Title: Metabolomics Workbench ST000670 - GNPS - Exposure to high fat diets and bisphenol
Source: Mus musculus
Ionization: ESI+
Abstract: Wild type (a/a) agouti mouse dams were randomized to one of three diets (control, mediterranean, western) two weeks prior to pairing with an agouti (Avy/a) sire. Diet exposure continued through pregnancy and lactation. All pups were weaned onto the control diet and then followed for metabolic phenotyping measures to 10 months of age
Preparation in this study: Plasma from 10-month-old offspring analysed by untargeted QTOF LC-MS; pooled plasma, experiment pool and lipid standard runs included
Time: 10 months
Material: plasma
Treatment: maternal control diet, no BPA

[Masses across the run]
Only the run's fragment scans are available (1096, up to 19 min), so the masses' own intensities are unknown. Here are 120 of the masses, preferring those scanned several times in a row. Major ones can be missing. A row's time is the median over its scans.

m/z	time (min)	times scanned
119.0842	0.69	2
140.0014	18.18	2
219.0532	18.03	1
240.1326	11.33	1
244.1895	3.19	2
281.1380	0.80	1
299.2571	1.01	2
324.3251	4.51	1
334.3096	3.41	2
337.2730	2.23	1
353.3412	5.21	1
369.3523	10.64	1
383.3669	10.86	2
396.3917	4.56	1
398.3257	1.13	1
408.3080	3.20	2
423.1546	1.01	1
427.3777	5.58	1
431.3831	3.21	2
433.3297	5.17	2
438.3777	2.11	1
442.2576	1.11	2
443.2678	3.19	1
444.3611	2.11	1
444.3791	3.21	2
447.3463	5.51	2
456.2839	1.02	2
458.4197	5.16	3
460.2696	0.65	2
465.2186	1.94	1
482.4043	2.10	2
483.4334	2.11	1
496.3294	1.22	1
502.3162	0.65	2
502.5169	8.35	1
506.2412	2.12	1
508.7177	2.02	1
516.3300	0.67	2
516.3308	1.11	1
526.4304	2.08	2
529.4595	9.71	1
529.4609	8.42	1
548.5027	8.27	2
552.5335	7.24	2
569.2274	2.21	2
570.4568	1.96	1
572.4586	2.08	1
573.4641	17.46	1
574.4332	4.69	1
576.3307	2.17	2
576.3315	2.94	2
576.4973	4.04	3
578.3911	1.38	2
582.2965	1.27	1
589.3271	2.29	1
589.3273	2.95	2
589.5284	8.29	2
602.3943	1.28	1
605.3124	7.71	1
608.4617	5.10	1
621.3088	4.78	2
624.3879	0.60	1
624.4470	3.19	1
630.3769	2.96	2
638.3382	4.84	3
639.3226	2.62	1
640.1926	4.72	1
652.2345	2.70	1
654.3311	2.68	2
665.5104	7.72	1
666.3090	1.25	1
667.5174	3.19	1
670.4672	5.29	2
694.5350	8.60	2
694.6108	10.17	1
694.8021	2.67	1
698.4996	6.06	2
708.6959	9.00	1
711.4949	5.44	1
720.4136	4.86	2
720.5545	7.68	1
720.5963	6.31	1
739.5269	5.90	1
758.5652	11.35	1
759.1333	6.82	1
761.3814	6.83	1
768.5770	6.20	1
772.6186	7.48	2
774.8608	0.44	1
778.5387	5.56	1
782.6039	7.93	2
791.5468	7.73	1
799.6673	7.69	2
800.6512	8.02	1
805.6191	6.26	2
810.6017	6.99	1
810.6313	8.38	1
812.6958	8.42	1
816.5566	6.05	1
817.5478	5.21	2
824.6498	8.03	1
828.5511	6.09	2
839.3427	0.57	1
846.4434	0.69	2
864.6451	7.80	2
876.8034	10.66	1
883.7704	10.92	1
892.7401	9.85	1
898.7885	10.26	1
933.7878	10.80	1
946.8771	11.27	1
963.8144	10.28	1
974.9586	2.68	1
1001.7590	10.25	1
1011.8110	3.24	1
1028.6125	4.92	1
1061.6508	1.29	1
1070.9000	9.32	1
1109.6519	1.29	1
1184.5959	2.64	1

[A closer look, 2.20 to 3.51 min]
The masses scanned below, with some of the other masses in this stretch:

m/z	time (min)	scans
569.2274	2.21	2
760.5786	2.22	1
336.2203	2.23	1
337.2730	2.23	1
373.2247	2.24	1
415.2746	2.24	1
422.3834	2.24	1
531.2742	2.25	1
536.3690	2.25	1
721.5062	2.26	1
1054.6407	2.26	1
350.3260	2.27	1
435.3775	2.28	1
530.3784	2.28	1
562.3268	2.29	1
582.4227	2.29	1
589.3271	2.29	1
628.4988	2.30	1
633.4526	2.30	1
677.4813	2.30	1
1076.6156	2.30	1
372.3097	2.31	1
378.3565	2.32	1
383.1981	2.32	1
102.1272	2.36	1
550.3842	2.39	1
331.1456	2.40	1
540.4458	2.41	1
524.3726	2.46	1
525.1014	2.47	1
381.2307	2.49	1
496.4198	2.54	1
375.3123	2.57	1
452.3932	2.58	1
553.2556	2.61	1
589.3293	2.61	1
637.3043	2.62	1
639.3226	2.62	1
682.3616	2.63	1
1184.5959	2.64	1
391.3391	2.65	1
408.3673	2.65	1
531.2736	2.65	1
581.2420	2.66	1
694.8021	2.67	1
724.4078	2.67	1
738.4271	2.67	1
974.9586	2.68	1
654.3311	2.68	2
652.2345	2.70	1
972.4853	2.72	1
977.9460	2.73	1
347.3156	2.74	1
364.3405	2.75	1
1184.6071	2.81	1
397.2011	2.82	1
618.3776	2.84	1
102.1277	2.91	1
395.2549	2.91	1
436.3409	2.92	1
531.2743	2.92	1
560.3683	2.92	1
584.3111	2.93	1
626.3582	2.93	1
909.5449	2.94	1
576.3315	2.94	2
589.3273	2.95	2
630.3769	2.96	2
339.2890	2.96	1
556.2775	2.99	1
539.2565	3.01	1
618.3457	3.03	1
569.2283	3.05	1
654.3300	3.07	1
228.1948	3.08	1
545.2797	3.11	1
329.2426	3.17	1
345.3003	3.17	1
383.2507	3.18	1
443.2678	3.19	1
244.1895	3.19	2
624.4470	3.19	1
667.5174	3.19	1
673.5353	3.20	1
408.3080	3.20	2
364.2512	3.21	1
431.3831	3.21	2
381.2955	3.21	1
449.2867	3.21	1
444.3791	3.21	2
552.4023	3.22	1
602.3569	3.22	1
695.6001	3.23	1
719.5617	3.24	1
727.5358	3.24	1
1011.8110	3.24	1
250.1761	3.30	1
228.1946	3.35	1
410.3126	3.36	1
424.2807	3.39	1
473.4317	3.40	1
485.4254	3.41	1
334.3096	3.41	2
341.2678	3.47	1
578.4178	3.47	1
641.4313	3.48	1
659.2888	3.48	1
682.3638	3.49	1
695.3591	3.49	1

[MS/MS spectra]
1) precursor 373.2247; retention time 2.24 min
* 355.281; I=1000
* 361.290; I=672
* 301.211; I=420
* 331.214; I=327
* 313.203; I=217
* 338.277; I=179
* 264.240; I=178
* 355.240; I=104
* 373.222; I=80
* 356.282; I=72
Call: Mass differences fit C2H2O to 331.214, C2H4O2 to 313.203.

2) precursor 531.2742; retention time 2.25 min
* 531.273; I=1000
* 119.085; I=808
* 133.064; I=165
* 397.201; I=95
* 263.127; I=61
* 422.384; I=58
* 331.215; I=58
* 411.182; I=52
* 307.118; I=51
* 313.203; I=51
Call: Ion formula probably C33H39O6+. Another ion of the same compound would help confirm this. (p = 0.86).
Peak formulas, by exact mass:
  m/z 531.273 C33H39O6+ (precursor)
  m/z 411.182 C24H27O6+
  m/z 397.201 C24H29O5+
  m/z 313.203 C17H29O5+
  m/z 307.118 C16H19O6+
  m/z 263.127 C15H19O4+
  m/z 133.064 C9H9O+
  m/z 119.085 C9H11+

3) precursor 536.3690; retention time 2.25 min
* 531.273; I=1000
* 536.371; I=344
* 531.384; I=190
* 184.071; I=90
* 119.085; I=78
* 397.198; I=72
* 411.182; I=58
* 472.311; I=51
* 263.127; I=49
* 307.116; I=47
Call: Ion formula C27H55NO7P+; adduct and structure open. Much of the strong signal is not assigned to this ion.

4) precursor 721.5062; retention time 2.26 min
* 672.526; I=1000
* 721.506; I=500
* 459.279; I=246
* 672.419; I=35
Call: Ion formula probably C36H74NaO12+. Another ion of the same compound would help confirm this. Much of the strong signal is not assigned to this ion.

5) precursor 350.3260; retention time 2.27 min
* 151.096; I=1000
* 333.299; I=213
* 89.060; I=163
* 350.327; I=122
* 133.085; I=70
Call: [M+NH4]+ of C19H40O4; a weak lead is 2-[2-(2-tridecoxyethoxy)ethoxy]ethanol, CCCCCCCCCCCCCOCCOCCOCCO or something close to it. (p = 0.51). Likely class: Organooxygen compounds.
Peak formulas, by exact mass:
  m/z 350.327 C19H44NO4+ (precursor)
  m/z 333.299 C19H41O4+
  m/z 151.096 C6H15O4+

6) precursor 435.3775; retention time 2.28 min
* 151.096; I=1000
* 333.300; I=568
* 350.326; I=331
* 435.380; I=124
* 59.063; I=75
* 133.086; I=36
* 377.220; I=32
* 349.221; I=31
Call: Tentative formulas, best first: C23H51N2O5+ 0.10.

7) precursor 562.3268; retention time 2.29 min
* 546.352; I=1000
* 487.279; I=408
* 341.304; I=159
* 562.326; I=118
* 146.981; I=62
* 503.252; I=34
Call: Ion formula probably C26H54KNO7P+. This scan alone may not settle the call. Much of the strong signal is not assigned to this ion.

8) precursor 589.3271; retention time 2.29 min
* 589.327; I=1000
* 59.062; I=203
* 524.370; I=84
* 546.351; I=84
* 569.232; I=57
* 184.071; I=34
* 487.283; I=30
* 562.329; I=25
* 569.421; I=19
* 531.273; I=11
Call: Ion formula probably C35H45N2O6+. Another ion of the same compound would help confirm this.

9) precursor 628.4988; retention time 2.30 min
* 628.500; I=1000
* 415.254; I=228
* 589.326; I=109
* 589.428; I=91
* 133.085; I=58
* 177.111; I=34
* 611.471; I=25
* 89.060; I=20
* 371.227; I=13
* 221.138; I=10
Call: [M+NH4]+ of C32H66O10; a weak lead is CCCCCCCCCCCCCCOCCOCCOCCOCCOCCOCCOCCOCCOCCO or something close to it. (p = 0.51). Likely class: Organooxygen compounds.
Ranked candidates for C32H66O10 [M+NH4]+:
  CCCCCCCCCCCCCCOCCOCCOCCOCCOCCOCCOCCOCCOCCO 36%
  CCCCCCCCCCCCC(C)OCCOCCOCCOCCOCCOCCOCCOCCOCCO (in silico) 4%
  other 60%
Peak formulas, by exact mass:
  m/z 611.471 C32H67O10+
  m/z 415.254 C18H39O10+
  m/z 371.227 C16H35O9+
  m/z 221.138 C10H21O5+
  m/z 177.111 C8H17O4+
  m/z 133.085 C6H13O3+
  m/z 89.060 C4H9O2+

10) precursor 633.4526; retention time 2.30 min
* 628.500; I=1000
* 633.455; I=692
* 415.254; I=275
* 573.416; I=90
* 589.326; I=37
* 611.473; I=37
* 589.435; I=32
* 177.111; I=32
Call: Comes out with scan 9, and the two masses fit one molecule, C32H66O10, as [M+NH4]+ there and [M+Na]+ here. That would make the ion C32H66NaO10+.

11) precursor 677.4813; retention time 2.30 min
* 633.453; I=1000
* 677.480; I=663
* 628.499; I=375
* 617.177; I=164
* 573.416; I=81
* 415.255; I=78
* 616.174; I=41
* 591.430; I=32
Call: Ion formula probably C34H70NaO11+. Another ion of the same compound would help confirm this. (p = 0.65).
Peak formulas, by exact mass:
  m/z 677.480 C34H70NaO11+ (precursor)
  m/z 415.255 C18H39O10+

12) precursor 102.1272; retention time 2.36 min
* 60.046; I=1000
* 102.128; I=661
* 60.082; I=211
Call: Ion formula probably C6H16N+.

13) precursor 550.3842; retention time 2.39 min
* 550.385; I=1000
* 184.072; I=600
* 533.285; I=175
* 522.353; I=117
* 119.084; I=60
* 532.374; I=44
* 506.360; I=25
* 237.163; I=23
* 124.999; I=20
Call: Likely the lipid LPC 20:1 (C28H56NO7P, [M+H]+). (p = 0.76).
Peak formulas, by exact mass:
  m/z 550.385 C28H57NO7P+ (precursor)
  m/z 532.374 C28H55NO6P+
  m/z 522.353 C26H53NO7P+
  m/z 506.360 C26H53NO6P+
  m/z 184.072 C5H15NO4P+
  m/z 119.084 C9H11+

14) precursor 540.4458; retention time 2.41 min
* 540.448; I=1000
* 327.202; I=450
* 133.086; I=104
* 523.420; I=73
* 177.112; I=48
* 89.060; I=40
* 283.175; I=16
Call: Ion C28H62NO8+, likely [M+NH4]+ of C28H58O8; structure open. (p = 0.87).
Ranked candidates for C28H58O8 [M+NH4]+:
  CCCCCCCCCCCCCCOCCOCCOCCOCCOCCOCCOCCO 26%
  CCCCCCCCCCCCC(C)OCCOCCOCCOCCOCCOCCOCCO (in silico) 6%
  other 68%
Peak formulas, by exact mass:
  m/z 540.448 C28H62NO8+ (precursor)
  m/z 523.420 C28H59O8+
  m/z 327.202 C14H31O8+

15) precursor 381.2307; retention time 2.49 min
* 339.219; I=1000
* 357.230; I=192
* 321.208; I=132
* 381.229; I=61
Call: Tentative formulas, best first: C21H34ClN2O2+ 0.10. Mass differences fit C2H2O to 339.219, C2H4O2 to 321.208.

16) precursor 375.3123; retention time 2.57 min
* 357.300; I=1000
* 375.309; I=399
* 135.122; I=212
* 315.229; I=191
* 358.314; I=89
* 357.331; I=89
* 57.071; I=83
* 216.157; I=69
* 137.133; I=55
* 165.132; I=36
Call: Tentative formulas, best first: C21H43O5+ 0.64; C22H39N4O+ 0.33. If right, neutral C21H42O5, [M+H]+. Assuming C21H43O5+: assigned ions: 357.300 C21H41O4+, 137.133 C10H17+, 57.071 C4H9+. Mass differences fit H2O to 357.300.

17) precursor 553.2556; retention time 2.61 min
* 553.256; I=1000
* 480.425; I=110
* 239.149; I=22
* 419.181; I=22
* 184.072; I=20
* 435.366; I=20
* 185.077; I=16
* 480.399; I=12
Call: Ion formula probably C33H38NaO6+. Another ion of the same compound would help confirm this.

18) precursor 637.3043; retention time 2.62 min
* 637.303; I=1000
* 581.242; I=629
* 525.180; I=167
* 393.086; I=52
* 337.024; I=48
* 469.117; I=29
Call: Ion formula probably C33H51O8P2+. Another ion of the same compound would help confirm this. (p = 0.76).
Peak formulas, by exact mass:
  m/z 637.303 C33H51O8P2+ (precursor)
  m/z 581.242 C29H43O8P2+
  m/z 525.180 C25H35O8P2+
  m/z 469.117 C21H27O8P2+
  m/z 393.086 C15H23O8P2+

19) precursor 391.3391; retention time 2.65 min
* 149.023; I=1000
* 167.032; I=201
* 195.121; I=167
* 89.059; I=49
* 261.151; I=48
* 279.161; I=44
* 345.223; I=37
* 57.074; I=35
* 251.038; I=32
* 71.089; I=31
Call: Ion formula probably C22H47O5+. This scan alone may not settle the call.

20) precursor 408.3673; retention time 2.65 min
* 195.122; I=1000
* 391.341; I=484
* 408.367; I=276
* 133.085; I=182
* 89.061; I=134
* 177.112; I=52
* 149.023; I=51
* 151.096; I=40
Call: [M+NH4]+ of C22H46O5; a weak lead is 2-[2-[2-(2-tetradecoxyethoxy)ethoxy]ethoxy]ethanol, CCCCCCCCCCCCCCOCCOCCOCCOCCO or something close to it. (p = 0.51). Likely class: Organooxygen compounds.
Peak formulas, by exact mass:
  m/z 408.367 C22H50NO5+ (precursor)
  m/z 391.341 C22H47O5+
  m/z 195.122 C8H19O5+

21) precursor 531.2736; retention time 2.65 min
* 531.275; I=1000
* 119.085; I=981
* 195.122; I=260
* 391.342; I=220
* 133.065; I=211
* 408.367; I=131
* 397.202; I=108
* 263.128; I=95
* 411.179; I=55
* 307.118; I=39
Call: Ion formula probably C33H39O6+. Another ion of the same compound would help confirm this. (p = 0.75).
Peak formulas, by exact mass:
  m/z 531.275 C33H39O6+ (precursor)
  m/z 411.179 C24H27O6+
  m/z 397.202 C24H29O5+
  m/z 307.118 C16H19O6+
  m/z 263.128 C15H19O4+
  m/z 195.122 C8H19O5+
  m/z 133.065 C9H9O+
  m/z 119.085 C9H11+

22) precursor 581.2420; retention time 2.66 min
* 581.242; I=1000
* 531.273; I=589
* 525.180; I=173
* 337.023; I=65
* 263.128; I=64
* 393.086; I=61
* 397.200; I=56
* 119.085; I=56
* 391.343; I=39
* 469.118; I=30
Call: Mass differences fit C4H8 to 525.180. Fragments with one fitting formula: 119.085 C9H11+.

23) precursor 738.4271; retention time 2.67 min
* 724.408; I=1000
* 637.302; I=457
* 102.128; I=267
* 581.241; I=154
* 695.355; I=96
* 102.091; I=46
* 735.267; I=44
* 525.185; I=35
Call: Tentative formulas, best first: C35H64NO15+ 0.28. Fragments with one fitting formula: 102.128 C6H16N+.

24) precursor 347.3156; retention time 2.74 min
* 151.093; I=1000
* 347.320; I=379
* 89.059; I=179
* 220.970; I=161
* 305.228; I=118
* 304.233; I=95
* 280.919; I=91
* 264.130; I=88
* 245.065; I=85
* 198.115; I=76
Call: Ion formula C20H43O4+; adduct and structure open. Another ion of the same compound would help confirm this.

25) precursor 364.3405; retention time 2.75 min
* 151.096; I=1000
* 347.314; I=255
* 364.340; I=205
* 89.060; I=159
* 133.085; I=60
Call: Likely 2-[2-(2-tetradecoxyethoxy)ethoxy]ethanol, CCCCCCCCCCCCCCOCCOCCOCCO or a close isomer (C20H42O4, [M+NH4]+). (p = 0.72). Likely class: Organooxygen compounds.
Peak formulas, by exact mass:
  m/z 364.340 C20H46NO4+ (precursor)
  m/z 347.314 C20H43O4+
  m/z 151.096 C6H15O4+

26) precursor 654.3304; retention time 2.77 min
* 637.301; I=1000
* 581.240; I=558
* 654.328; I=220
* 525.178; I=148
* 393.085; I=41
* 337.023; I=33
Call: Tentatively CC(C)(C)c1ccc(OP2(=O)OCC3(CO2)COP(=O)(Oc2ccc(C(C)(C)C)cc2C(C)(C)C)OC3)c(C(C)(C)C)c1 (C33H50O8P2, [M+NH4]+). (p = 0.63).
Ranked candidates for C33H50O8P2 [M+NH4]+:
  CC(C)(C)c1ccc(OP2(=O)OCC3(CO2)COP(=O)(Oc2ccc(C(C)(C)C)cc2C(C)(C)C)OC3)c(C(C)(C)C)c1 63%
  other 37%
Peak formulas, by exact mass:
  m/z 654.328 C33H54NO8P2+ (precursor)
  m/z 637.301 C33H51O8P2+
  m/z 581.240 C29H43O8P2+
  m/z 525.178 C25H35O8P2+
  m/z 393.085 C15H23O8P2+

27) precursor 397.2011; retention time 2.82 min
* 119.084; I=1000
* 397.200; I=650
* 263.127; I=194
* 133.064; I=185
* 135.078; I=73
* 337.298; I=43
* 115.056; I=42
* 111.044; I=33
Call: Ion formula C24H29O5+; adduct and structure open. (p = 0.94).
Ranked candidates for C24H30O6 [M+H-H2O]+:
  Dimethyldibenzylidene sorbitol, Cc1ccc(C2OC3COC(c4ccc(C)c(C)c4)OC3C(C(O)CO)O2)cc1C 21%
  Cc1ccc(C)c(C2OC3COC(c4cc(C)ccc4C)OC3C(C(O)CO)O2)c1 4%
  other 75%
Peak formulas, by exact mass:
  m/z 397.200 C24H29O5+ (precursor)
  m/z 263.127 C15H19O4+
  m/z 133.064 C9H9O+
  m/z 119.084 C9H11+

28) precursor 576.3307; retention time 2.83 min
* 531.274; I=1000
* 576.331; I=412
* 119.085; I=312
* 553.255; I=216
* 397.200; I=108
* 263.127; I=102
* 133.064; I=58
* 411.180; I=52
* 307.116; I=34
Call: Tentative formulas, best first: C28H51NO9P+ 0.32; C35H46NO6+ 0.14. Mass differences fit C2H7N to 531.274. Fragments with one fitting formula: 119.085 C9H11+.

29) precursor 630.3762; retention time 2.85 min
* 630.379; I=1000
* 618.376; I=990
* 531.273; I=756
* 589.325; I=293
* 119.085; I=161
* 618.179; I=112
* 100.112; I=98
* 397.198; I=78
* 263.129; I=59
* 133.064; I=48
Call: Tentative formulas, best first: C32H57NO9P+ 0.18. Fragments with one fitting formula: 100.112 C6H14N+.

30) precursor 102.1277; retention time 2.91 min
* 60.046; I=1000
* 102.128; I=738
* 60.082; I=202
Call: Ion C6H16N+, likely [M+H]+ of C6H15N; structure open.

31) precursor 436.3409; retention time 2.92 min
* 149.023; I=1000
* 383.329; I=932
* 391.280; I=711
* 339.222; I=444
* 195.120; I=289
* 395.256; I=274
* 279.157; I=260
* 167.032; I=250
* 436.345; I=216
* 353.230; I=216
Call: Ion formula C26H46NO4+; adduct and structure open. This scan alone may not settle the call. Much of the strong signal is not assigned to this ion.

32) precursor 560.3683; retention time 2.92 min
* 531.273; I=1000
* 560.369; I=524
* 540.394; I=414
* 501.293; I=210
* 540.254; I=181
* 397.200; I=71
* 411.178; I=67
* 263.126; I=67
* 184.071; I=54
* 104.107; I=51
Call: Ion formula C27H56NNaO7P+; adduct and structure open. This scan alone may not settle the call. Much of the strong signal is not assigned to this ion.

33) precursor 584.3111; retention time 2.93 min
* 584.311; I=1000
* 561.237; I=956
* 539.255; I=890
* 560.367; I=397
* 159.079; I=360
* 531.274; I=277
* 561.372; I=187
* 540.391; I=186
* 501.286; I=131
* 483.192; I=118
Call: Mass differences fit C2H7N to 539.255.

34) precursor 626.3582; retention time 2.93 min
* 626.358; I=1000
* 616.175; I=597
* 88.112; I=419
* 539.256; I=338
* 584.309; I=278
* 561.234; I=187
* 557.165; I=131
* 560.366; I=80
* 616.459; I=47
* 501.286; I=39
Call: Mass differences fit C3H6 to 584.309. Fragments with one fitting formula: 88.112 C5H14N+.

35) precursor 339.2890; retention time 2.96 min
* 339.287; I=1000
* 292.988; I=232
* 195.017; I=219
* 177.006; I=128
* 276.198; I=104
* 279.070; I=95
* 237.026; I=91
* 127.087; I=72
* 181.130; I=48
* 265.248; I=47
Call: Ion formula probably C21H39O3+. This scan alone may not settle the call.

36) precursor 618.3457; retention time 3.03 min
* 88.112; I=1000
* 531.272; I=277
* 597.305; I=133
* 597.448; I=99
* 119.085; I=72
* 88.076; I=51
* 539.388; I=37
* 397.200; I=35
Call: Fragments with one fitting formula: 119.085 C9H11+, 88.112 C5H14N+, 88.076 C4H10NO+.

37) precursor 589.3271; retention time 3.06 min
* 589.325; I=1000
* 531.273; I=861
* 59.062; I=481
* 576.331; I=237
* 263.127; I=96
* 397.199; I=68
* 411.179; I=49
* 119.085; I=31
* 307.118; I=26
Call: Ion formula probably C35H45N2O6+. Another ion of the same compound would help confirm this. (p = 0.68).
Peak formulas, by exact mass:
  m/z 589.325 C35H45N2O6+ (precursor)
  m/z 531.273 C33H39O6+
  m/z 411.179 C24H27O6+
  m/z 397.199 C24H29O5+
  m/z 263.127 C15H19O4+

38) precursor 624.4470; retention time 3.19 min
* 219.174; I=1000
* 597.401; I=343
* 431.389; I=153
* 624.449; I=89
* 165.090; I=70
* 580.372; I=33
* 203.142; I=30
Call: Ion C35H62NO8+, likely [M+NH4]+ of C35H58O8; structure open. (p = 0.88).
Ranked candidates for C35H58O8 [M+NH4]+:
  Cc1c(C)c2c(c(C)c1OC1OC(C(=O)O)C(O)C(O)C1O)CCC(C)(CCCC(C)CCCC(C)CCCC(C)C)O2 (in silico) 18%
  other 82%
Peak formulas, by exact mass:
  m/z 624.449 C35H62NO8+ (precursor)
  m/z 431.389 C29H51O2+
  m/z 219.174 C15H23O+
  m/z 165.090 C10H13O2+

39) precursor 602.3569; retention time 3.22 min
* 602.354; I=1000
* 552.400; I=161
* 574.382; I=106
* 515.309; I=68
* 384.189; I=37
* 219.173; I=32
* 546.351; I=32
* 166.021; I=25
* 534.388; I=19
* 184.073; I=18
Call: Ion formula C34H49N3NaO5+; adduct and structure open. This scan alone may not settle the call.

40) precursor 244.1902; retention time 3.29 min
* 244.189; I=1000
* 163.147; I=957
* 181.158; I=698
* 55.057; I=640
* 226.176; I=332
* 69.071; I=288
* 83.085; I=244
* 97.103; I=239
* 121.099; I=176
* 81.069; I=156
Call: Ion formula C13H26NO3+; adduct and structure open. (p = 1.00).
Peak formulas, by exact mass:
  m/z 244.189 C13H26NO3+ (precursor)
  m/z 181.158 C12H21O+
  m/z 163.147 C12H19+
  m/z 83.085 C6H11+
  m/z 81.069 C6H9+
  m/z 69.071 C5H9+

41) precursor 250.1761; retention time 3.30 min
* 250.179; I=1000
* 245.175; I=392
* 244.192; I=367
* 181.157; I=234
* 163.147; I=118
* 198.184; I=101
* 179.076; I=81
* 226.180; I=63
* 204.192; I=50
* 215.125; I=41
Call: Ion formula probably C13H25NNaO2+. Another ion of the same compound would help confirm this.

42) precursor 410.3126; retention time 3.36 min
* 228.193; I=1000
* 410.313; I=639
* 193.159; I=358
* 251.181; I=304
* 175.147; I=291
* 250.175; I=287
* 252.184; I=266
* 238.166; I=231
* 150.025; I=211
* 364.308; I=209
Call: Mass differences fit CH2O2 to 364.308.

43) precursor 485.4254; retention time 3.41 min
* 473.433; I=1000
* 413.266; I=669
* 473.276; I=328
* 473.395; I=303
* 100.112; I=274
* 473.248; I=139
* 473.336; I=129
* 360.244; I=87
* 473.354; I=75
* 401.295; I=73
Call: Fragments with one fitting formula: 100.112 C6H14N+.

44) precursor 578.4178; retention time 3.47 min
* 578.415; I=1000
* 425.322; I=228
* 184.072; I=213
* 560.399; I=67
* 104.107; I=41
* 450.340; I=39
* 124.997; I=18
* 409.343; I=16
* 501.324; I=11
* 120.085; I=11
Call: Level 3: LPC 22:1 | C30H60NO7P | [M+H]+. Double-bond position and branching are not determined.
Peak formulas, by exact mass:
  m/z 578.415 C30H61NO7P+ (precursor)
  m/z 184.072 C5H15NO4P+
  m/z 104.107 C5H14NO+

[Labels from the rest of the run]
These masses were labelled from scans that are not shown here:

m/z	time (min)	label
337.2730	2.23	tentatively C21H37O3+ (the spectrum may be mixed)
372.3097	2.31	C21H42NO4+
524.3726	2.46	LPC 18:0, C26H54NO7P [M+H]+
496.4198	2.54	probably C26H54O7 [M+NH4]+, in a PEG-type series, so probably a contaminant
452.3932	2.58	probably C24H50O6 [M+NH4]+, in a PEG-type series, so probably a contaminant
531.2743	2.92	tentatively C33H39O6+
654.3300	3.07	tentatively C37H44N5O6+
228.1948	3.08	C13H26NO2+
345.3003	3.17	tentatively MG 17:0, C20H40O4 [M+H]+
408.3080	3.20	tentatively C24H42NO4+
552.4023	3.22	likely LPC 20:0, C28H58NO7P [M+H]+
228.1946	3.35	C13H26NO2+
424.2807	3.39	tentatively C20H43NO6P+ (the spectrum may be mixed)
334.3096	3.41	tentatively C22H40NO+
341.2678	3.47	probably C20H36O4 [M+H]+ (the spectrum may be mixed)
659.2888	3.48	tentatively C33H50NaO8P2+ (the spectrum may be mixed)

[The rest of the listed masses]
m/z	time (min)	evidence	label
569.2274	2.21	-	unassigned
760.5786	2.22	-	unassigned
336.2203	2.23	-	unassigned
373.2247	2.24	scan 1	unassigned
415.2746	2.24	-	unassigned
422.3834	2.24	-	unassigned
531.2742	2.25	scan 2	tentatively C33H39O6+
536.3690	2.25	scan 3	probably C27H55NO7P+ (the spectrum may be mixed)
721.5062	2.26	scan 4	tentatively C36H74NaO12+ (the spectrum may be mixed)
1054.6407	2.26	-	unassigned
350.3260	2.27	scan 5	tentatively 2-[2-(2-tridecoxyethoxy)ethoxy]ethanol or an isomer, C19H40O4 [M+NH4]+, usually a lab contaminant
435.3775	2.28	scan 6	unassigned
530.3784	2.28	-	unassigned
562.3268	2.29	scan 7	tentatively C26H54KNO7P+ (the spectrum may be mixed)
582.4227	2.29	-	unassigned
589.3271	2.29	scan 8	tentatively C35H45N2O6+
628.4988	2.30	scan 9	tentatively CCCCCCCCCCCCCCOCCOCCOCCOCCOCCOCCOCCOCCOCCO or an isomer, C32H66O10 [M+NH4]+, usually a lab contaminant
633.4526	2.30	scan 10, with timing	probably [M+Na]+ of the molecule that gives 628.4988 (tentatively CCCCCCCCCCCCCCOCCOCCOCCOCCOCCOCCOCCOCCOCCO or an isomer), usually a lab contaminant
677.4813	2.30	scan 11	tentatively C34H70NaO11+
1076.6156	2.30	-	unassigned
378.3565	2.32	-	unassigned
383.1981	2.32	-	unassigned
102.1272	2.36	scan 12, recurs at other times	tentatively C6H16N+ (perhaps background, or a peak's tail)
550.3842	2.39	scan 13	likely LPC 20:1, C28H56NO7P [M+H]+
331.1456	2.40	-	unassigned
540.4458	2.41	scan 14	probably C28H58O8 [M+NH4]+, in a PEG-type series, so probably a contaminant
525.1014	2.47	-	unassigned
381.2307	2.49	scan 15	unassigned
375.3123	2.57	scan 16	unassigned
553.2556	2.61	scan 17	tentatively C33H38NaO6+
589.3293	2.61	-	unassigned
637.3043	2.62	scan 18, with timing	probably [M+H]+ of the molecule that gives 654.3311 (C33H50O8P2), usually a lab contaminant
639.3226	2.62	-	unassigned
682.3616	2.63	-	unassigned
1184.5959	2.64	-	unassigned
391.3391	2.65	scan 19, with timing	probably [M+H]+ of the molecule that gives 408.3673 (C22H46O5), usually a lab contaminant
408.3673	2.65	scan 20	tentatively 2-[2-[2-(2-tetradecoxyethoxy)ethoxy]ethoxy]ethanol or an isomer, C22H46O5 [M+NH4]+, usually a lab contaminant
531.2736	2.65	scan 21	tentatively C33H39O6+
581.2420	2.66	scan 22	unassigned
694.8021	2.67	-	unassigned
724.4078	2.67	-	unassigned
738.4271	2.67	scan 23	unassigned
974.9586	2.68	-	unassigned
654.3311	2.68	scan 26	tentatively CC(C)(C)c1ccc(OP2(=O)OCC3(CO2)COP(=O)(Oc2ccc(C(C)(C)C)cc2C(C)(C)C)OC3)c(C(C)(C)C)c1, C33H50O8P2 [M+NH4]+, usually a lab contaminant
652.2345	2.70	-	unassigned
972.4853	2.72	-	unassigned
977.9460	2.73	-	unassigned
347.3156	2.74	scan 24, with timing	probably [M+H]+ of the molecule that gives 364.3405 (likely 2-[2-(2-tetradecoxyethoxy)ethoxy]ethanol or an isomer), usually a lab contaminant
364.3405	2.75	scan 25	likely 2-[2-(2-tetradecoxyethoxy)ethoxy]ethanol or an isomer, C20H42O4 [M+NH4]+, usually a lab contaminant
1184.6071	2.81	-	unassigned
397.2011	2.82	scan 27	C24H29O5+
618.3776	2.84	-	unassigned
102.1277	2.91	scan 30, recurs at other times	probably C6H15N [M+H]+ (perhaps background, or a peak's tail)
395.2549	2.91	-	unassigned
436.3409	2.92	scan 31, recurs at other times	probably C26H46NO4+ (the spectrum may be mixed) (perhaps background, or a peak's tail)
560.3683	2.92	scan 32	probably C27H56NNaO7P+ (the spectrum may be mixed)
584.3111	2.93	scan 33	unassigned
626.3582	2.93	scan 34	unassigned
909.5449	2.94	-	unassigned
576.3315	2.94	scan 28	unassigned
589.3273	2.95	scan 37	tentatively C35H45N2O6+
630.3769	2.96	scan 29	unassigned
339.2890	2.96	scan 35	tentatively C21H39O3+
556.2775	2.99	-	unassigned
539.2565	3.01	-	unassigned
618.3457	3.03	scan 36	unassigned
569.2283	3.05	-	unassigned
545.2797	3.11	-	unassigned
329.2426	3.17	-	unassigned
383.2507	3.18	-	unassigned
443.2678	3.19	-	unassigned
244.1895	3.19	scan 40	C13H26NO3+
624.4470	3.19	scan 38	probably C35H58O8 [M+NH4]+
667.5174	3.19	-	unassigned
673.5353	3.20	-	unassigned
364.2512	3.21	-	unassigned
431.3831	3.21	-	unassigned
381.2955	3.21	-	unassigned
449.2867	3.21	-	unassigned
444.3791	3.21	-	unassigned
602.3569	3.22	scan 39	probably C34H49N3NaO5+
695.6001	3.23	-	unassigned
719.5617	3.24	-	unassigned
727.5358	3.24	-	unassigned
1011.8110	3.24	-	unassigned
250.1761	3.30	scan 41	tentatively C13H25NNaO2+
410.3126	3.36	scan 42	unassigned
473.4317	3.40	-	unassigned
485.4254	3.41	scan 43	unassigned
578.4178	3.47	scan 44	LPC 22:1, C30H60NO7P [M+H]+
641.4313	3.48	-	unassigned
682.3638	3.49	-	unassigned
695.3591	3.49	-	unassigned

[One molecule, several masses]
- At 2.30 min, 2 masses probably come from one molecule, tentatively CCCCCCCCCCCCCCOCCOCCOCCOCCOCCOCCOCCOCCOCCO or an isomer (C32H66O10), usually a lab contaminant: 628.4988 [M+NH4]+ and 633.4526 [M+Na]+.
- At 2.65 min, 2 masses probably come from one molecule, tentatively 2-[2-[2-(2-tetradecoxyethoxy)ethoxy]ethoxy]ethanol or an isomer (C22H46O5), usually a lab contaminant: 408.3673 [M+NH4]+ and 391.3391 [M+H]+.
- At 2.68 min, 2 masses probably come from one molecule, tentatively CC(C)(C)c1ccc(OP2(=O)OCC3(CO2)COP(=O)(Oc2ccc(C(C)(C)C)cc2C(C)(C)C)OC3)c(C(C)(C)C)c1 (C33H50O8P2), usually a lab contaminant: 654.3311 [M+NH4]+ and 637.3043 [M+H]+.
- At 2.75 min, 2 masses probably come from one molecule, likely 2-[2-(2-tetradecoxyethoxy)ethoxy]ethanol or an isomer (C20H42O4), usually a lab contaminant: 364.3405 [M+NH4]+ and 347.3156 [M+H]+.